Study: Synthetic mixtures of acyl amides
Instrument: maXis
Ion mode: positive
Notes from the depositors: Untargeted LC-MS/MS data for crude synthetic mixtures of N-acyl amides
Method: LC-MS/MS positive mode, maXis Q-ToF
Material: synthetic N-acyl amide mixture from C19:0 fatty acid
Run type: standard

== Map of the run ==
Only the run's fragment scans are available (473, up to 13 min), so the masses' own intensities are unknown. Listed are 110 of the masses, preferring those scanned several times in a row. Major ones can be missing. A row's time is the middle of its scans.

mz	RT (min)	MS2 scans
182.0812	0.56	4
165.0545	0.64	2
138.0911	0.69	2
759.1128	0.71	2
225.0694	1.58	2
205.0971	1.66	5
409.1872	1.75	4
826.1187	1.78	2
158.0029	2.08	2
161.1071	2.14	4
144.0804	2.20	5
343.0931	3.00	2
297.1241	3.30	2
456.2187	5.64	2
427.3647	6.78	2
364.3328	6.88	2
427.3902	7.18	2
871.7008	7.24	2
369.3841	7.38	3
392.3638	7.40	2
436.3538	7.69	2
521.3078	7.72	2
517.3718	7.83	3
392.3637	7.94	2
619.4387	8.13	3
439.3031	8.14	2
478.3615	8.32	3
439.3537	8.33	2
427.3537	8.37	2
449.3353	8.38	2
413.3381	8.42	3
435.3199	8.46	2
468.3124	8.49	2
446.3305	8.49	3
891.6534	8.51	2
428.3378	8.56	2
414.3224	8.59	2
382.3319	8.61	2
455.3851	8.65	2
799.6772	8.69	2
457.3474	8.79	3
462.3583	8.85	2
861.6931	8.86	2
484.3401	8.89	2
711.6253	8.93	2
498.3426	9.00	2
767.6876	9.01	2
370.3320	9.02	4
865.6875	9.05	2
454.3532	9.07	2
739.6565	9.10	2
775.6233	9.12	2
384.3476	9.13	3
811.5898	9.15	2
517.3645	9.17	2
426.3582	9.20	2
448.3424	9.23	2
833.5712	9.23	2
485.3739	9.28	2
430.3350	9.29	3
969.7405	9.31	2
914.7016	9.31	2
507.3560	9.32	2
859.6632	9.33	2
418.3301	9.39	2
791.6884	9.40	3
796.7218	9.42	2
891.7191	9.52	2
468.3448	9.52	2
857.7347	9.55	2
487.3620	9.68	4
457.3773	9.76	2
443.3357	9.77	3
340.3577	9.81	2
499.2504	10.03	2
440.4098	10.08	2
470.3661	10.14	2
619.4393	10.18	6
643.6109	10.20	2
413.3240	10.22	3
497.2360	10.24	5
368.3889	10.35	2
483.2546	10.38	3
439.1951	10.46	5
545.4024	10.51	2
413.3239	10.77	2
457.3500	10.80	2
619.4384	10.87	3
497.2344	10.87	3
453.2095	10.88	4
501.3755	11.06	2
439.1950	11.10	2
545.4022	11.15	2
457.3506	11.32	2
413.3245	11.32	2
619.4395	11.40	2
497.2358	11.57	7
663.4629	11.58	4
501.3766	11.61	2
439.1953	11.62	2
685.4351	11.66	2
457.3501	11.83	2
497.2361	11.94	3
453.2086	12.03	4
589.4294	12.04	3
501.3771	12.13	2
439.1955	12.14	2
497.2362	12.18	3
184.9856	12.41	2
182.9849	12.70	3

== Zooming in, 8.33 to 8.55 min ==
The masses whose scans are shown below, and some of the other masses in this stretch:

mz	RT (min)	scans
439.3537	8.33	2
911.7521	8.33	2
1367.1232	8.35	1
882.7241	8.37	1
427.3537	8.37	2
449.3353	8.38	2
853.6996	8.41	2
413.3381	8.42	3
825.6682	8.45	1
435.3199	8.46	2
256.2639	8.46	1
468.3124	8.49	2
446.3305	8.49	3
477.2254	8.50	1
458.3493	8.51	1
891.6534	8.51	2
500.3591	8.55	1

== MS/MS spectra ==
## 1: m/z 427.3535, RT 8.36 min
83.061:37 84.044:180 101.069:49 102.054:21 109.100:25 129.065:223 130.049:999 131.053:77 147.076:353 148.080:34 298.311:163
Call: Composition C24H47N2O4+; not identified further. (p = 1.00). Likely class: Carboxylic acids and derivatives.
Assigned peaks: 298.311: C19H40NO+ | 147.076: C5H11N2O3+ | 130.049: C5H8NO3+ | 129.065: C5H9N2O2+ | 84.044: C4H6NO+

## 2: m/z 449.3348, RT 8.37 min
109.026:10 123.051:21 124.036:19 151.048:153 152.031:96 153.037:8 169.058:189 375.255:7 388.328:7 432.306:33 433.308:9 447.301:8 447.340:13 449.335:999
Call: C24H46N2NaO4+; most likely C24H46N2O4 as [M+Na]+. No structure assigned. (p = 0.99). Likely class: Carboxylic acids and derivatives.
Possible structures for C24H46N2O4 [M+Na]+ (probability): 5-amino-2-(nonadecanoylamino)-5-oxopentanoic acid, CCCCCCCCCCCCCCCCCCC(=O)NC(CCC(N)=O)C(=O)O (in silico), p=19% | not listed, p=81%
Assigned peaks: 449.335: C24H46N2NaO4+ precursor | 432.306: C24H43NNaO4+ loss of NH3 | 169.058: C5H10N2NaO3+ | 152.031: C5H7NNaO3+ | 151.048: C5H8N2NaO2+ | 124.036: C4H7NNaO2+ | 109.026: C4H6NaO2+

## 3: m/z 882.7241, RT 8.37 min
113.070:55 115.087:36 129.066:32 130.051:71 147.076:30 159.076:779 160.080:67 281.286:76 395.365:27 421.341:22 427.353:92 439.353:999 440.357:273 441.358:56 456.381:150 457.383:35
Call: Low-mass fragments fit 159.076 C6H11N2O3+, 113.070 C5H9N2O+.

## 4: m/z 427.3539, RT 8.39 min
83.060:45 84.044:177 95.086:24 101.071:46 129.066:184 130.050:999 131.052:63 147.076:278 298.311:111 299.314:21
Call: Appears at about the same time as scan 2, and together they fit one molecule, C24H46N2O4, as [M+Na]+ there and [M+H]+ here. The ion is then C24H47N2O4+.
Assigned peaks: 298.311: C19H40NO+ | 147.076: C5H11N2O3+ | 130.050: C5H8NO3+ | 129.066: C5H9N2O2+ | 101.071: C4H9N2O+ | 84.044: C4H6NO+ | 83.060: C4H7N2+

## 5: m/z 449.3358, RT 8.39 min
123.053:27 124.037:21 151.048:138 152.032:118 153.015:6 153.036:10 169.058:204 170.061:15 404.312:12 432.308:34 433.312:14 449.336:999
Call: C24H46N2NaO4+; most likely C24H46N2O4 as [M+Na]+. No structure assigned. (p = 0.99). Likely class: Carboxylic acids and derivatives.
Possible structures for C24H46N2O4 [M+Na]+ (probability): 5-amino-2-(nonadecanoylamino)-5-oxopentanoic acid, CCCCCCCCCCCCCCCCCCC(=O)NC(CCC(N)=O)C(=O)O (in silico), p=19% | not listed, p=81%
Assigned peaks: 449.336: C24H46N2NaO4+ precursor | 432.308: C24H43NNaO4+ loss of NH3 | 404.312: C23H43NNaO3+ loss of CH3NO | 169.058: C5H10N2NaO3+ | 152.032: C5H7NNaO3+ | 151.048: C5H8N2NaO2+ | 124.037: C4H7NNaO2+ | 123.053: C4H8N2NaO+

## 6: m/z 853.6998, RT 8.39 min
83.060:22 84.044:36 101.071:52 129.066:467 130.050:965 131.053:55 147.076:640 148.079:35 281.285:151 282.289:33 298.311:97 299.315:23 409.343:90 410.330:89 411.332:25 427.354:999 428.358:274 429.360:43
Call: Appears at about the same time as scan 2, and together they fit one molecule, C24H46N2O4, as [M+Na]+ there and [2M+H]+ here. That would make the ion C48H93N4O8+.
Assigned peaks: 409.343: C24H45N2O3+ | 298.311: C19H40NO+ | 281.285: C19H37O+ | 147.076: C5H11N2O3+ | 130.050: C5H8NO3+ | 129.066: C5H9N2O2+ | 101.071: C4H9N2O+

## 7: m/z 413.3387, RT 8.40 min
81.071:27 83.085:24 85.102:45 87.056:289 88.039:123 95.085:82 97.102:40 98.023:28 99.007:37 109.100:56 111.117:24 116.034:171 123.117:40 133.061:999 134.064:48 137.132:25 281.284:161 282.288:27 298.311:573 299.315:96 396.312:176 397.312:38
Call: Neutral formula C23H44N2O4 ([M+H]+); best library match Asn-C19:0, SMILES CCCCCCCCCCCCCCCCCCC(=O)NC(CC(N)=O)C(=O)O. Chain, branch and double-bond positions are not determined.
Assigned peaks: 298.311: C19H40NO+ | 281.284: C19H37O+ | 137.132: C10H17+ | 133.061: C4H9N2O3+ | 123.117: C9H15+ | 116.034: C4H6NO3+ | 111.117: C8H15+ | 109.100: C8H13+ | 99.007: C4H3O3+ | 98.023: C4H4NO2+ | 95.085: C7H11+ | 88.039: C3H6NO2+ | 87.056: C3H7N2O+ | 85.102: C6H13+ | 83.085: C6H11+

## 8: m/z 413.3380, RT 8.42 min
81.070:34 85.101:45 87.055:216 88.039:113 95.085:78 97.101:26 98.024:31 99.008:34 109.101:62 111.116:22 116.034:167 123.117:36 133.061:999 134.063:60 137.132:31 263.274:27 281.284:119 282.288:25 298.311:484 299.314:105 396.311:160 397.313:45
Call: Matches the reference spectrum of Asn-C19:0. Formula C23H44N2O4, ion [M+H]+, structure CCCCCCCCCCCCCCCCCCC(=O)NC(CC(N)=O)C(=O)O. The spectrum does not place double bonds or branches.
Assigned peaks: 396.311: C23H42NO4+ loss of NH3 | 298.311: C19H40NO+ | 281.284: C19H37O+ | 263.274: C19H35+ | 137.132: C10H17+ | 133.061: C4H9N2O3+ | 123.117: C9H15+ | 116.034: C4H6NO3+ | 111.116: C8H15+ | 109.101: C8H13+ | 99.008: C4H3O3+ | 97.101: C7H13+ | 95.085: C7H11+ | 88.039: C3H6NO2+ | 87.055: C3H7N2O+ | 85.101: C6H13+ | 81.070: C6H9+

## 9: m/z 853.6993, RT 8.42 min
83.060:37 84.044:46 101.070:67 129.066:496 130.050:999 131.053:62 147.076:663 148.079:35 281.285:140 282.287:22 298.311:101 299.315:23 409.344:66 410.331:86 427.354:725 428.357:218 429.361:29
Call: Appears at about the same time as scan 2, and together they fit one molecule, C24H46N2O4, as [M+Na]+ there and [2M+H]+ here. So this ion is probably C48H93N4O8+.
Assigned peaks: 427.354: C24H47N2O4+ | 298.311: C19H40NO+ | 281.285: C19H37O+ | 147.076: C5H11N2O3+ | 130.050: C5H8NO3+ | 129.066: C5H9N2O2+ | 101.070: C4H9N2O+ | 84.044: C4H6NO+

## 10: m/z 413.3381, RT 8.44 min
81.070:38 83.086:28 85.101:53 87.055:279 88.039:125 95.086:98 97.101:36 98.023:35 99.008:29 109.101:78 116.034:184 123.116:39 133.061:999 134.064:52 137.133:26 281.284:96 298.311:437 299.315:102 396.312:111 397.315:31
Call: Putatively Asn-C19:0 (C23H44N2O4, [M+H]+): C(CCCC)CCCCCCCCCCCCCC(=O)NC(CC(N)=O)C(=O)O The spectrum does not place double bonds or branches.
Assigned peaks: 396.312: C23H42NO4+ loss of NH3 | 298.311: C19H40NO+ | 281.284: C19H37O+ | 137.133: C10H17+ | 133.061: C4H9N2O3+ | 123.116: C9H15+ | 116.034: C4H6NO3+ | 109.101: C8H13+ | 99.008: C4H3O3+ | 98.023: C4H4NO2+ | 97.101: C7H13+ | 95.086: C7H11+ | 88.039: C3H6NO2+ | 87.055: C3H7N2O+ | 85.101: C6H13+ | 83.086: C6H11+ | 81.070: C6H9+

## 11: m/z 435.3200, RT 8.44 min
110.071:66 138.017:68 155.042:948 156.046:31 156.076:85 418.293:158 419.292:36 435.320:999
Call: Comes out with scan 7, and the two masses fit one molecule, C23H44N2O4, as [M+H]+ there and [M+Na]+ here. The ion is then C23H44N2NaO4+.
Assigned peaks: 435.320: C23H44N2NaO4+ precursor | 418.293: C23H41NNaO4+ loss of NH3 | 155.042: C4H8N2NaO3+ | 138.017: C4H5NNaO3+

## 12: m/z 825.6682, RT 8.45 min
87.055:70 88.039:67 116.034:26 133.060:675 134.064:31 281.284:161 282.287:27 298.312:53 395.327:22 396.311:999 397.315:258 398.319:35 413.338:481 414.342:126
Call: Comes out with scan 7, and together they fit one molecule, C23H44N2O4, as [M+H]+ there and [2M+H]+ here. So this ion is probably C46H89N4O8+.
Assigned peaks: 413.338: C23H45N2O4+ | 396.311: C23H42NO4+ | 281.284: C19H37O+ | 133.060: C4H9N2O3+ | 88.039: C3H6NO2+ | 87.055: C3H7N2O+

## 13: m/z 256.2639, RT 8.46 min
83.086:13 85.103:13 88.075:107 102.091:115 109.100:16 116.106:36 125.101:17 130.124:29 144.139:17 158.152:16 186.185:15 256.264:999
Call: Likely Palmitamide, CCCCCCCCCCCCCCCC(N)=O or a close isomer (C16H33NO, [M+H]+). (p = 0.76). Likely class: Fatty Acyls.
Assigned peaks: 256.264: C16H34NO+ precursor | 186.185: C11H24NO+ loss of C5H10 | 144.139: C8H18NO+ | 116.106: C6H14NO+ | 109.100: C8H13+ | 102.091: C5H12NO+ | 88.075: C4H10NO+ | 83.086: C6H11+

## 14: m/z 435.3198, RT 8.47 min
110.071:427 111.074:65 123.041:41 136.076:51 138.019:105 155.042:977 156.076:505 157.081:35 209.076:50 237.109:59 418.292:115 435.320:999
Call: Comes out with scan 7, and together they fit one molecule, C23H44N2O4, as [M+H]+ there and [M+Na]+ here. So this ion is probably C23H44N2NaO4+.
Assigned peaks: 435.320: C23H44N2NaO4+ precursor | 418.292: C23H41NNaO4+ loss of NH3 | 237.109: C11H18NaO4+ | 155.042: C4H8N2NaO3+ | 138.019: C6H4NO3+ | 136.076: C8H10NO+ | 123.041: C5H8NaO2+

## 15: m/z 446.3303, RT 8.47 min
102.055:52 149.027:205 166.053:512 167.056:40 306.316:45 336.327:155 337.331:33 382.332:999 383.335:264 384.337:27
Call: C24H48NO4S+; most likely C24H47NO4S as [M+H]+. No structure assigned. (p = 0.99). Likely class: Carboxylic acids and derivatives.
Possible structures for C24H47NO4S [M+H]+ (probability): CCCCCCCCCCCCCCCCCCC(=O)NC(CCS(C)=O)C(=O)O (in silico), p=17% | not listed, p=83%
Assigned peaks: 382.332: C23H44NO3+ loss of CH4OS | 336.327: C22H42NO+ | 306.316: C21H40N+ | 166.053: C5H12NO3S+ | 149.027: C5H9O3S+ | 102.055: C4H8NO2+

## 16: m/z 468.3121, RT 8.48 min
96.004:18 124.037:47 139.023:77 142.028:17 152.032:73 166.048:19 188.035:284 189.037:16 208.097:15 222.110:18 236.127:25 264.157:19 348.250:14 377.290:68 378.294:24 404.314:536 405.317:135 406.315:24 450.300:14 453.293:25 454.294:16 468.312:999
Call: Comes out with scan 15, and the two masses fit one molecule, C24H47NO4S, as [M+H]+ there and [M+Na]+ here. The ion is then C24H47NNaO4S+.
Possible structures for C24H47NO4S [M+Na]+ (probability): CCCCCCCCCCCCCCCCCCC(=O)NC(CCS(C)=O)C(=O)O (in silico), p=13% | not listed, p=87%
Assigned peaks: 468.312: C24H47NNaO4S+ precursor | 404.314: C23H43NNaO3+ loss of CH4OS | 152.032: C5H7NNaO3+ | 124.037: C4H7NNaO2+

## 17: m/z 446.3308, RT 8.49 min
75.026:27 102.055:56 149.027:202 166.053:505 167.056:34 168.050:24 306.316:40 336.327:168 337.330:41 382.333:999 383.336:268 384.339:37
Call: Composition C24H48NO4S+; not identified further. (p = 1.00). Likely class: Carboxylic acids and derivatives.
Assigned peaks: 382.333: C23H44NO3+ loss of CH4OS | 336.327: C22H42NO+ | 306.316: C21H40N+ | 166.053: C5H12NO3S+ | 149.027: C5H9O3S+ | 102.055: C4H8NO2+

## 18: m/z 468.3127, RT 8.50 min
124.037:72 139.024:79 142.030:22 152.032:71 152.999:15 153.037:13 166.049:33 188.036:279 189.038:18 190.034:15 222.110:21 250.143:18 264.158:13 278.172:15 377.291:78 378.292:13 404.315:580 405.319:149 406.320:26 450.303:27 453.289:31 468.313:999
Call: Elutes with scan 15, and the two masses fit one molecule, C24H47NO4S, as [M+H]+ there and [M+Na]+ here. That would make the ion C24H47NNaO4S+.
Possible structures for C24H47NO4S [M+Na]+ (probability): CCCCCCCCCCCCCCCCCCC(=O)NC(CCS(C)=O)C(=O)O (in silico), p=13% | not listed, p=87%
Assigned peaks: 468.313: C24H47NNaO4S+ precursor | 404.315: C23H43NNaO3+ loss of CH4OS | 152.032: C5H7NNaO3+ | 124.037: C4H7NNaO2+

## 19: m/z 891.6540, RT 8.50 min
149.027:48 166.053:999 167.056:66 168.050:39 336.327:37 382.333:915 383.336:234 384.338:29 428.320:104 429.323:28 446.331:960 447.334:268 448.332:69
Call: Comes out with scan 15, and the two masses fit one molecule, C24H47NO4S, as [M+H]+ there and [2M+H]+ here. That would make the ion C48H95N2O8S2+.
Assigned peaks: 382.333: C23H44NO3+ | 166.053: C5H12NO3S+ | 149.027: C5H9O3S+

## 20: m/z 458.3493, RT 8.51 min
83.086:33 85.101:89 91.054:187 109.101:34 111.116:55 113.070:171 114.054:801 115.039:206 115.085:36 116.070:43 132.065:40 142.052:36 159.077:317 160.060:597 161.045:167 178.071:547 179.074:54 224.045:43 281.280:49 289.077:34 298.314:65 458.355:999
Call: Ion formula probably C25H48NO6+. (p = 0.54).
Assigned peaks: 178.071: C6H12NO5+ | 160.060: C6H10NO4+ | 132.065: C5H10NO3+ | 116.070: C5H10NO2+ | 115.039: C5H7O3+ | 114.054: C5H8NO2+ | 111.116: C8H15+ | 109.101: C8H13+ | 91.054: C7H7+ | 85.101: C6H13+ | 83.086: C6H11+

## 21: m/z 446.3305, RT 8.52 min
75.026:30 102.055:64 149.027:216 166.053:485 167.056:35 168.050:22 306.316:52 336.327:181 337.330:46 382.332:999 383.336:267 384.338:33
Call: C24H48NO4S+; most likely C24H47NO4S as [M+H]+. No structure assigned. (p = 0.99). Likely class: Carboxylic acids and derivatives.
Possible structures for C24H47NO4S [M+H]+ (probability): CCCCCCCCCCCCCCCCCCC(=O)NC(CCS(C)=O)C(=O)O (in silico), p=17% | not listed, p=83%
Assigned peaks: 382.332: C23H44NO3+ loss of CH4OS | 336.327: C22H42NO+ | 306.316: C21H40N+ | 166.053: C5H12NO3S+ | 149.027: C5H9O3S+ | 102.055: C4H8NO2+

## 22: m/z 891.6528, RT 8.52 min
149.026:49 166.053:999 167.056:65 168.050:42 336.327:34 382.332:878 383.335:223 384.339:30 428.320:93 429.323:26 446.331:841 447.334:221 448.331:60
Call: Elutes with scan 15, and the two masses fit one molecule, C24H47NO4S, as [M+H]+ there and [2M+H]+ here. So this ion is probably C48H95N2O8S2+.
Assigned peaks: 446.331: C24H48NO4S+ | 428.320: C24H46NO3S+ | 382.332: C23H44NO3+ | 166.053: C5H12NO3S+ | 149.026: C5H9O3S+

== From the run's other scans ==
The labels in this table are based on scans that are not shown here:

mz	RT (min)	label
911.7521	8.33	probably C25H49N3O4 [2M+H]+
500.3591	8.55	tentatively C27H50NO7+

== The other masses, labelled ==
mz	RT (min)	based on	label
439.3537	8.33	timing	probably [M+H-NH3]+ of the molecule that gives 911.7521 (C25H49N3O4)
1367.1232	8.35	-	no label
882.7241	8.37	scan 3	no label
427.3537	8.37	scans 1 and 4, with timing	probably [M+H]+ of the molecule that gives 449.3353 (C24H46N2O4)
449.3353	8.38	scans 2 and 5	probably C24H46N2O4 [M+Na]+
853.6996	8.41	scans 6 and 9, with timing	probably [2M+H]+ of the molecule that gives 449.3353 (C24H46N2O4)
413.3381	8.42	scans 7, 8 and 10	putatively Asn-C19:0 or an isomer, C23H44N2O4 [M+H]+
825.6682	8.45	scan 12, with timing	probably [2M+H]+ of the molecule that gives 413.3381 (putatively Asn-C19:0 or an isomer)
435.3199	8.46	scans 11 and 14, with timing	probably [M+Na]+ of the molecule that gives 413.3381 (putatively Asn-C19:0 or an isomer)
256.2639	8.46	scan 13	likely Palmitamide or an isomer, C16H33NO [M+H]+, usually a lab contaminant
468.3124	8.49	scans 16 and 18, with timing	probably [M+Na]+ of the molecule that gives 446.3305 (C24H47NO4S)
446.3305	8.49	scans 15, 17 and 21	probably C24H47NO4S [M+H]+
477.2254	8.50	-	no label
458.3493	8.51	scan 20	tentatively C25H48NO6+
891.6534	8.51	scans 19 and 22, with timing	probably [2M+H]+ of the molecule that gives 446.3305 (C24H47NO4S)

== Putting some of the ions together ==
- At 8.33 min, 2 masses probably come from one molecule, C25H49N3O4: 911.7521 [2M+H]+ and 439.3537 [M+H-NH3]+.
- At 8.38 min, 3 masses probably come from one molecule, C24H46N2O4: 449.3353 [M+Na]+, 427.3537 [M+H]+ and 853.6996 [2M+H]+.
- At 8.42 min, 3 masses probably come from one molecule, putatively Asn-C19:0 or an isomer (C23H44N2O4): 413.3381 [M+H]+, 435.3199 [M+Na]+ and 825.6682 [2M+H]+.
- At 8.49 min, 3 masses probably come from one molecule, C24H47NO4S: 446.3305 [M+H]+, 468.3124 [M+Na]+ and 891.6534 [2M+H]+.